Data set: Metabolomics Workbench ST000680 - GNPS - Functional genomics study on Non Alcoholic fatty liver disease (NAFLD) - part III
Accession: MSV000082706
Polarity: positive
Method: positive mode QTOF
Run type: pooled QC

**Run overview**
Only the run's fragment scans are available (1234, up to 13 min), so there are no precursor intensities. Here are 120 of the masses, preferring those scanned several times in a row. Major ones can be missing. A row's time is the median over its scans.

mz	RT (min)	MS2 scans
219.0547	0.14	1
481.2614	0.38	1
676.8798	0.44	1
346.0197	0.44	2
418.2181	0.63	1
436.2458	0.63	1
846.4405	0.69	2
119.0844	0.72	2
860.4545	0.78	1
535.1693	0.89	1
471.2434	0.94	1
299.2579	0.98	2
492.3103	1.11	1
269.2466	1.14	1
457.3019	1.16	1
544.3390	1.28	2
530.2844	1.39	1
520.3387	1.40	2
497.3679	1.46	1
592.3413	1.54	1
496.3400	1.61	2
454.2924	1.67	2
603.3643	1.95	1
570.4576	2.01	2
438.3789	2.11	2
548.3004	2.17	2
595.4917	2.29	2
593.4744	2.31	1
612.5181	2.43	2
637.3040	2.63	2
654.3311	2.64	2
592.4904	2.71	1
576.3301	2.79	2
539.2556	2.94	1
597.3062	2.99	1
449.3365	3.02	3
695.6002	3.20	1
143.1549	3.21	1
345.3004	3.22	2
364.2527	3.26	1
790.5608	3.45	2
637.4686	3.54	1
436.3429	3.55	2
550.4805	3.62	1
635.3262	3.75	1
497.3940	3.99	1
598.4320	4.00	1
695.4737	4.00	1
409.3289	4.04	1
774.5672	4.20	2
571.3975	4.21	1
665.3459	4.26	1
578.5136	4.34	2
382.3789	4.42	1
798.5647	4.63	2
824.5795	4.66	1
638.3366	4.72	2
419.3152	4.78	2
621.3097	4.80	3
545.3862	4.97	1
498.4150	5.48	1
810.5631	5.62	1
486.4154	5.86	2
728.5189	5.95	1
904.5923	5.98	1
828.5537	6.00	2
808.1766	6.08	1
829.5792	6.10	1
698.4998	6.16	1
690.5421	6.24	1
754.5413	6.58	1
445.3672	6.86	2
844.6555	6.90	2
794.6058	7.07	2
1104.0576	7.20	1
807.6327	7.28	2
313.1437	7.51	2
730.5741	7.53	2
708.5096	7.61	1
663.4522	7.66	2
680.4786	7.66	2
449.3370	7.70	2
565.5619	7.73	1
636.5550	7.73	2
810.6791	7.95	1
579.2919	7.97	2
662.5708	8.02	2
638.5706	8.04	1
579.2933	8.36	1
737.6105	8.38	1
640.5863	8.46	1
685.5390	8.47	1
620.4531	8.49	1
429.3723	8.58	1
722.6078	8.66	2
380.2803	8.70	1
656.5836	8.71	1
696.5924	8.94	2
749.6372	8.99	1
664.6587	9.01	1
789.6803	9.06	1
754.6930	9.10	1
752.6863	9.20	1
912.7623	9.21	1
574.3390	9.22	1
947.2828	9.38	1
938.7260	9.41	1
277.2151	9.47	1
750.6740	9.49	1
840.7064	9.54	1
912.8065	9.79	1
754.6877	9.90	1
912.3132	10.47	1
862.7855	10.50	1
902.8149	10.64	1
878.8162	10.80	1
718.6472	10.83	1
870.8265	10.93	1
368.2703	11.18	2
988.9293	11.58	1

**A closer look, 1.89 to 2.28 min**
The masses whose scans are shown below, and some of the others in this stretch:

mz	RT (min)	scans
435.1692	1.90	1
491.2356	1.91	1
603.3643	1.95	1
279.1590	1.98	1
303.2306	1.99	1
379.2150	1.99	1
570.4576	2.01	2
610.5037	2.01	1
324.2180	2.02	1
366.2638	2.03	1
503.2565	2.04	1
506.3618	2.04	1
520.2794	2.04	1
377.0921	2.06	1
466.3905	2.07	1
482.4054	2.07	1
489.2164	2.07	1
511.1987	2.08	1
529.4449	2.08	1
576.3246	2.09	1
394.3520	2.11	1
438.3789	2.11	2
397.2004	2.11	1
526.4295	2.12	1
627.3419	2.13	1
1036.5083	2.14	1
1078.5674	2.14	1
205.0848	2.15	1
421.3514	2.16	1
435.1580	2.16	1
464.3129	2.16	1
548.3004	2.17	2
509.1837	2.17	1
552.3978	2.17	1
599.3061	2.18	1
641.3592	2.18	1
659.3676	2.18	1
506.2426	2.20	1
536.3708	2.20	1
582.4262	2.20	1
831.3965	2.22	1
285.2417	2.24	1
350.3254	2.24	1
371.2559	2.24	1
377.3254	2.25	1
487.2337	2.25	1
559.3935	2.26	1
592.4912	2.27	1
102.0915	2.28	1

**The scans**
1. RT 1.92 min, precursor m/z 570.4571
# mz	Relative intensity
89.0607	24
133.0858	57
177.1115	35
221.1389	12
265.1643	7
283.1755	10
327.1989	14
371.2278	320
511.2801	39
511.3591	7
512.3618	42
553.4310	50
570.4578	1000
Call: Likely formula C29H60O9 ([M+NH4]+, ion C29H64NO9+). Likely class: Organooxygen compounds.
Peak formulas, by exact mass:
- 133.0858 C6H13O3+
- 177.1115 C8H17O4+
- 371.2278 C16H35O9+
- 553.4310 C29H61O9+ (loss of NH3)
- 570.4578 C29H64NO9+ (precursor)
Chance of each structure for C29H60O9 [M+NH4]+:
- CCCCCCCCCCCC(C)OCCOCCOCCOCCOCCOCCOCCOCCO, p=0.23
- CCCCCCCCCCCCCOCCOCCOCCOCCOCCOCCOCCOCCO, p=0.06
- CCCCCCC(CCCCCC)OCCOCCOCCOCCOCCOCCOCCOCCO (in silico), p=0.03
- other, p=0.68

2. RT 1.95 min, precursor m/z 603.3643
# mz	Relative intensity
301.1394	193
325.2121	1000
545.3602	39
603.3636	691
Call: Ranked ion formulas (unconfirmed): C31H56O9P+, score 0.47; C33H51N2O8+, score 0.09.

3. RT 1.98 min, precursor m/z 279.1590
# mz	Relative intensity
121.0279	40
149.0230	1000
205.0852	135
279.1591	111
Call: Likely formula C16H22O4 ([M+H]+, ion C16H23O4+). Likely class: Benzene and substituted derivatives.
Peak formulas, by exact mass:
- 121.0279 C7H5O2+
- 149.0230 C8H5O3+
- 205.0852 C12H13O3+ (loss of C4H10O)
- 279.1591 C16H23O4+ (precursor)
Chance of each structure for C16H22O4 [M+H]+:
- Dibutyl phthalate, CCCCOC(=O)c1ccccc1C(=O)OCCCC, p=0.33
- Octyl hydrogen phthalate, CCCCCCCCOC(=O)c1ccccc1C(=O)O, p=0.11
- Diisobutyl phthalate, CC(C)COC(=O)c1ccccc1C(=O)OCC(C)C, p=0.07
- Butyl isobutyl phthalate, CCCCOC(=O)c1ccccc1C(=O)OCC(C)C, p=0.04
- other, p=0.45

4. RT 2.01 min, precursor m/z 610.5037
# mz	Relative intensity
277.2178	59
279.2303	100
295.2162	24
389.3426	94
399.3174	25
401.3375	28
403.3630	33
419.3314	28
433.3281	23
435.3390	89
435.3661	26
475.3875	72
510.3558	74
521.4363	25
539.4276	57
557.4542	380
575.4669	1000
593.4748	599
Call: Likely formula C36H64O6 ([M+NH4]+, ion C36H68NO6+).
Peak formulas, by exact mass:
- 279.2303 C18H31O2+
- 389.3426 C26H45O2+
- 539.4276 C32H59O6+ (loss of C4H9N)
- 557.4542 C36H61O4+ (loss of 2 H2O + NH3)
- 575.4669 C36H63O5+ (loss of H2O + NH3)
- 593.4748 C36H65O6+ (loss of NH3)

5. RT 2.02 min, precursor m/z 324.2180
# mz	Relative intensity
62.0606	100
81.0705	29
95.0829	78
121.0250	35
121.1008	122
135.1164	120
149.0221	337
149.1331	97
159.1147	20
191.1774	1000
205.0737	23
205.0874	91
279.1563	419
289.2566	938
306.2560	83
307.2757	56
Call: Fragments with one fitting formula: 149.1331 C11H17+, 135.1164 C10H15+, 121.1008 C9H13+, 62.0606 C2H8NO+.

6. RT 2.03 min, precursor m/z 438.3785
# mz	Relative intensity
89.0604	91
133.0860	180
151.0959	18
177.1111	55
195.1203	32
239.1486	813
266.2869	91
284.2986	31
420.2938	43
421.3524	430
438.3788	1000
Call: Likely formula C23H48O6 ([M+NH4]+, ion C23H52NO6+). Likely class: Organooxygen compounds.
Peak formulas, by exact mass:
- 239.1486 C10H23O6+
- 421.3524 C23H49O6+ (loss of NH3)
- 438.3788 C23H52NO6+ (precursor)
Chance of each structure for C23H48O6 [M+NH4]+:
- 2-[2-[2-[2-(2-tridecoxyethoxy)ethoxy]ethoxy]ethoxy]ethanol, CCCCCCCCCCCCCOCCOCCOCCOCCOCCO, p=0.20
- CCCCCCCCCCCC(C)OCCOCCOCCOCCOCCO (in silico), p=0.08
- CC(C)CC(C)CCCC(C)CCOCCOCCOCCOCCOCCO, p=0.03
- other, p=0.69

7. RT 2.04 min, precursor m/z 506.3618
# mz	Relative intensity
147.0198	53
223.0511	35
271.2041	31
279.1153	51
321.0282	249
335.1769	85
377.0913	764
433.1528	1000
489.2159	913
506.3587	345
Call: Ion formula probably C26H53NO6P+. Some main peaks are unassigned, so the spectrum may be mixed.

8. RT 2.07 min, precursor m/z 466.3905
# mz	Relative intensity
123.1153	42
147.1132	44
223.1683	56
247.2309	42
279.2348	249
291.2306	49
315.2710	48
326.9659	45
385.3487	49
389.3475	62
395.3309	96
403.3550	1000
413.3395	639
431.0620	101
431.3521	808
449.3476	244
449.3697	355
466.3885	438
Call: A weak lead: FA 28:4;O2, C28H48O4, [M+NH4]+.
Peak formulas, by exact mass:
- 223.1683 C14H23O2+
- 291.2306 C19H31O2+
- 395.3309 C28H43O+
- 403.3550 C27H47O2+ (loss of CH5NO2)
- 413.3395 C28H45O2+ (loss of 2 H2O + NH3)
- 431.3521 C28H47O3+ (loss of H2O + NH3)
- 466.3885 C28H52NO4+ (precursor)

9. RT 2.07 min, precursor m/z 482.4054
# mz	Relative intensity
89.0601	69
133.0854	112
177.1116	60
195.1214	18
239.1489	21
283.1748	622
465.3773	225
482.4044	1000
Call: Likely formula C25H52O7 ([M+NH4]+, ion C25H56NO7+). Likely class: Organooxygen compounds.
Peak formulas, by exact mass:
- 283.1748 C12H27O7+
- 465.3773 C25H53O7+ (loss of NH3)
- 482.4044 C25H56NO7+ (precursor)
Chance of each structure for C25H52O7 [M+NH4]+:
- CCCCCCCCCCCCCOCCOCCOCCOCCOCCOCCO, p=0.22
- CCCCCCCCCCCC(C)OCCOCCOCCOCCOCCOCCO (in silico), p=0.10
- other, p=0.68

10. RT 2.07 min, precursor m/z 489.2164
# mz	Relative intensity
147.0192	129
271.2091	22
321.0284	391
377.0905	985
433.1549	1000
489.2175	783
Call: Ion formula probably C23H39O7P2+. Another ion of the same compound would help confirm this.
Peak formulas, by exact mass:
- 321.0284 C11H15O7P2+
- 377.0905 C15H23O7P2+
- 433.1549 C19H31O7P2+ (loss of C4H8)
- 489.2175 C23H39O7P2+ (precursor)

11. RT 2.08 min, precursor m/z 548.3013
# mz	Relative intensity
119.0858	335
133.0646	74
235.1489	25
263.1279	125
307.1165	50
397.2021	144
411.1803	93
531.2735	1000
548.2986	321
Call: Likely formula C33H38O6 ([M+NH4]+, ion C33H42NO6+).
Peak formulas, by exact mass:
- 119.0858 C9H11+
- 133.0646 C9H9O+
- 263.1279 C15H19O4+
- 307.1165 C16H19O6+
- 397.2021 C24H29O5+
- 411.1803 C24H27O6+
- 531.2735 C33H39O6+ (loss of NH3)
- 548.2986 C33H42NO6+ (precursor)

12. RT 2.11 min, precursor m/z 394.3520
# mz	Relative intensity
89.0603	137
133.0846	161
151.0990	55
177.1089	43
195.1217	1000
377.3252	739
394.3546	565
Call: Mass differences fit NH3 to 377.3252. Fragments with one fitting formula: 89.0603 C4H9O2+.

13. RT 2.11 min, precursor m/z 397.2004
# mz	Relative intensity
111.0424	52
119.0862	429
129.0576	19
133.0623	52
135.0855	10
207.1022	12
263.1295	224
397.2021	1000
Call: Ion formula probably C24H29O5+. This spectrum alone may not be enough to confirm it.
Peak formulas, by exact mass:
- 119.0862 C9H11+
- 397.2021 C24H29O5+ (precursor)

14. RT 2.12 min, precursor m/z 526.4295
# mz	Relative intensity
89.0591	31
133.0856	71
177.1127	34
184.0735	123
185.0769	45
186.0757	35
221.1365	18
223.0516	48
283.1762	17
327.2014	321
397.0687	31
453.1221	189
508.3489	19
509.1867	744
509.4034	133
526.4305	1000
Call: Likely formula C27H56O8 ([M+NH4]+, ion C27H60NO8+).

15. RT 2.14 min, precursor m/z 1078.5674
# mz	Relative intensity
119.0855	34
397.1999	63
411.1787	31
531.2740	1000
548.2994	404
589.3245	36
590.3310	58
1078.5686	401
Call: Comes out with scan 11, and together they fit one molecule, C33H38O6, as [M+NH4]+ there and [2M+NH4]+ here. That would make the ion C66H80NO12+.

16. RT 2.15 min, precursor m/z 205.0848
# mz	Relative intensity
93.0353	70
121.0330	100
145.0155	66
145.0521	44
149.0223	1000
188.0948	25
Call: Ion formula probably C12H13O3+. A better scan would help confirm this.
Peak formulas, by exact mass:
- 149.0223 C8H5O3+ (loss of C4H8)
Chance of each structure for C12H14O4 [M+H-H2O]+:
- Diethyl phthalate, CCOC(=O)c1ccccc1C(=O)OCC, p=0.17
- other, p=0.83

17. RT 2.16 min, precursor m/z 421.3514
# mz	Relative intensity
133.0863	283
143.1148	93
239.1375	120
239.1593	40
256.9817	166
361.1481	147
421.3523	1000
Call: Comes out with scan 6, and together they fit one molecule, C23H48O6, as [M+NH4]+ there and [M+H]+ here. So this ion is probably C23H49O6+.

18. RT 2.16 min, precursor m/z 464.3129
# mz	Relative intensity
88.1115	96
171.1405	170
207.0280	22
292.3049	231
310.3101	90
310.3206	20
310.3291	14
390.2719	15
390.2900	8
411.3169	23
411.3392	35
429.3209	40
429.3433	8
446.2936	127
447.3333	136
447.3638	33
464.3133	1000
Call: Ion formula probably C23H47NO6P+.

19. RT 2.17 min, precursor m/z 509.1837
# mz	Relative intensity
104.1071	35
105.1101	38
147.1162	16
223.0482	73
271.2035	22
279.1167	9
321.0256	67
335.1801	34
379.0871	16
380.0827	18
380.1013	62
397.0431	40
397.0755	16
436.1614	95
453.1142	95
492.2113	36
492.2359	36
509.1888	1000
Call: Fragments with one fitting formula: 147.1162 C11H15+, 104.1071 C5H14NO+. Commonly read as 104.1071 (choline), though other structures fit.

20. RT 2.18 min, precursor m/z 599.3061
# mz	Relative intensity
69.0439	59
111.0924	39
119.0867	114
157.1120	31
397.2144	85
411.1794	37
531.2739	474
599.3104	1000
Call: Fragments with one fitting formula: 111.0924 C6H11N2+, 69.0439 C3H5N2+.

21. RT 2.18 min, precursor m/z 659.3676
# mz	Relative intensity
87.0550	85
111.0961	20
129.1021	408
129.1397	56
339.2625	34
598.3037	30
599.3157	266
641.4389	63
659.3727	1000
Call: Fragments with one fitting formula: 129.1021 C6H13N2O+, 87.0550 C3H7N2O+.

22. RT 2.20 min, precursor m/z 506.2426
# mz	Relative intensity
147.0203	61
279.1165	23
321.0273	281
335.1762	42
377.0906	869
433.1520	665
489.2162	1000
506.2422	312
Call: Likely formula C23H38O7P2 ([M+NH4]+, ion C23H42NO7P2+).
Peak formulas, by exact mass:
- 147.0203 C5H8O3P+
- 321.0273 C11H15O7P2+
- 335.1762 C19H28O3P+
- 377.0906 C15H23O7P2+
- 433.1520 C19H31O7P2+ (loss of C4H11N)
- 489.2162 C23H39O7P2+ (loss of NH3)
- 506.2422 C23H42NO7P2+ (precursor)
Chance of each structure for C23H38O7P2 [M+NH4]+:
- CC(C)(C)c1cc(C(C)(C)C)c(OP2OCC3(CO2)COP(=O)(O)OC3)c(C(C)(C)C)c1 (in silico), p=0.18
- other, p=0.82

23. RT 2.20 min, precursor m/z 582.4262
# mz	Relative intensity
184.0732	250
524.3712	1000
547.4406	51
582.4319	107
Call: Ranked ion formulas (unconfirmed): C35H56N3O4+, score 0.10.

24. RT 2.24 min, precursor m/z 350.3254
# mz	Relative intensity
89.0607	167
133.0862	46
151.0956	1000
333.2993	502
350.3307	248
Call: Tentatively 2-[2-(2-tridecoxyethoxy)ethoxy]ethanol, CCCCCCCCCCCCCOCCOCCOCCO or a related isomer (C19H40O4, [M+NH4]+). Likely class: Organooxygen compounds.
Peak formulas, by exact mass:
- 151.0956 C6H15O4+
- 333.2993 C19H41O4+ (loss of NH3)

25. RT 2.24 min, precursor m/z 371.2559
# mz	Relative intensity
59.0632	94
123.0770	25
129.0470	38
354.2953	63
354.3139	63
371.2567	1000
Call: Comes out with scan 24, and together they fit one molecule, C19H40O4, as [M+NH4]+ there and [M+K]+ here. That would make the ion C19H40KO4+.

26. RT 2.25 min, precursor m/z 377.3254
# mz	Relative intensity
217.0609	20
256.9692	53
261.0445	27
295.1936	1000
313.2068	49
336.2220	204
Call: Ion formula probably C21H45O5+. A better scan would help confirm this.

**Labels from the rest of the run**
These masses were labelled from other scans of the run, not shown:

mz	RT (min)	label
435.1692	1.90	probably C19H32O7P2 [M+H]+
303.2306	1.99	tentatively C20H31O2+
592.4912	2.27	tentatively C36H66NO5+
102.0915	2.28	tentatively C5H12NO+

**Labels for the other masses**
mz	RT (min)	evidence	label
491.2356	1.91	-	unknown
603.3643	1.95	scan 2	unknown
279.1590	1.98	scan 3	probably C16H22O4 [M+H]+
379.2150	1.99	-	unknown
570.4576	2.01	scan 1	probably C29H60O9 [M+NH4]+
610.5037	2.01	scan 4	probably C36H64O6 [M+NH4]+
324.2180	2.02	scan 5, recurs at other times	unknown (perhaps background, or a peak's tail)
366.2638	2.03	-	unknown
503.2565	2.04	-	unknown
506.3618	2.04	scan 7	tentatively C26H53NO6P+ (the spectrum may be mixed)
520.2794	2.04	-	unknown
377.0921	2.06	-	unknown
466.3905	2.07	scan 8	tentatively FA 28:4;O2, C28H48O4 [M+NH4]+
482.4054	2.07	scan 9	probably C25H52O7 [M+NH4]+
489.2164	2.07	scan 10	tentatively C23H39O7P2+
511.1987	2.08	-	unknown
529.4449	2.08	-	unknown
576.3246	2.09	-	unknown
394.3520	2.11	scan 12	unknown
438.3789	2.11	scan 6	probably C23H48O6 [M+NH4]+
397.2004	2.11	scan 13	tentatively C24H29O5+
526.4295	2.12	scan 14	probably C27H56O8 [M+NH4]+
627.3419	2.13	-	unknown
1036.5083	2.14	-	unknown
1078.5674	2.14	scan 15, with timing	probably [2M+NH4]+ of the molecule that gives 548.3004 (C33H38O6)
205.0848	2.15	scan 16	tentatively C12H13O3+
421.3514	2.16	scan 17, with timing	probably [M+H]+ of the molecule that gives 438.3789 (C23H48O6)
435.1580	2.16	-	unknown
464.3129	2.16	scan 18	tentatively C23H47NO6P+
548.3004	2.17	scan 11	probably C33H38O6 [M+NH4]+
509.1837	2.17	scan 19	unknown
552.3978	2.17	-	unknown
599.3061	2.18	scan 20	unknown
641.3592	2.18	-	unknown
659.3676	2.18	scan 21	unknown
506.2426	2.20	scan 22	probably C23H38O7P2 [M+NH4]+
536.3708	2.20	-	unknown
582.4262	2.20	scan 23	unknown
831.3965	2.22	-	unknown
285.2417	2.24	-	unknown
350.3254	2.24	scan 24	tentatively 2-[2-(2-tridecoxyethoxy)ethoxy]ethanol or an isomer, C19H40O4 [M+NH4]+, usually a lab contaminant
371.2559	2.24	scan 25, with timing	probably [M+K]+ of the molecule that gives 350.3254 (tentatively 2-[2-(2-tridecoxyethoxy)ethoxy]ethanol or an isomer), usually a lab contaminant
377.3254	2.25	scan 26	tentatively C21H45O5+
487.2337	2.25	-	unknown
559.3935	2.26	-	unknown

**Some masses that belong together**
- At 2.11 min, 2 masses probably come from one molecule, C23H48O6: 438.3789 [M+NH4]+ and 421.3514 [M+H]+.
- At 2.17 min, 2 masses probably come from one molecule, C33H38O6: 548.3004 [M+NH4]+ and 1078.5674 [2M+NH4]+.
- At 2.24 min, 2 masses probably come from one molecule, tentatively 2-[2-(2-tridecoxyethoxy)ethoxy]ethanol or an isomer (C19H40O4), usually a lab contaminant: 350.3254 [M+NH4]+ and 371.2559 [M+K]+.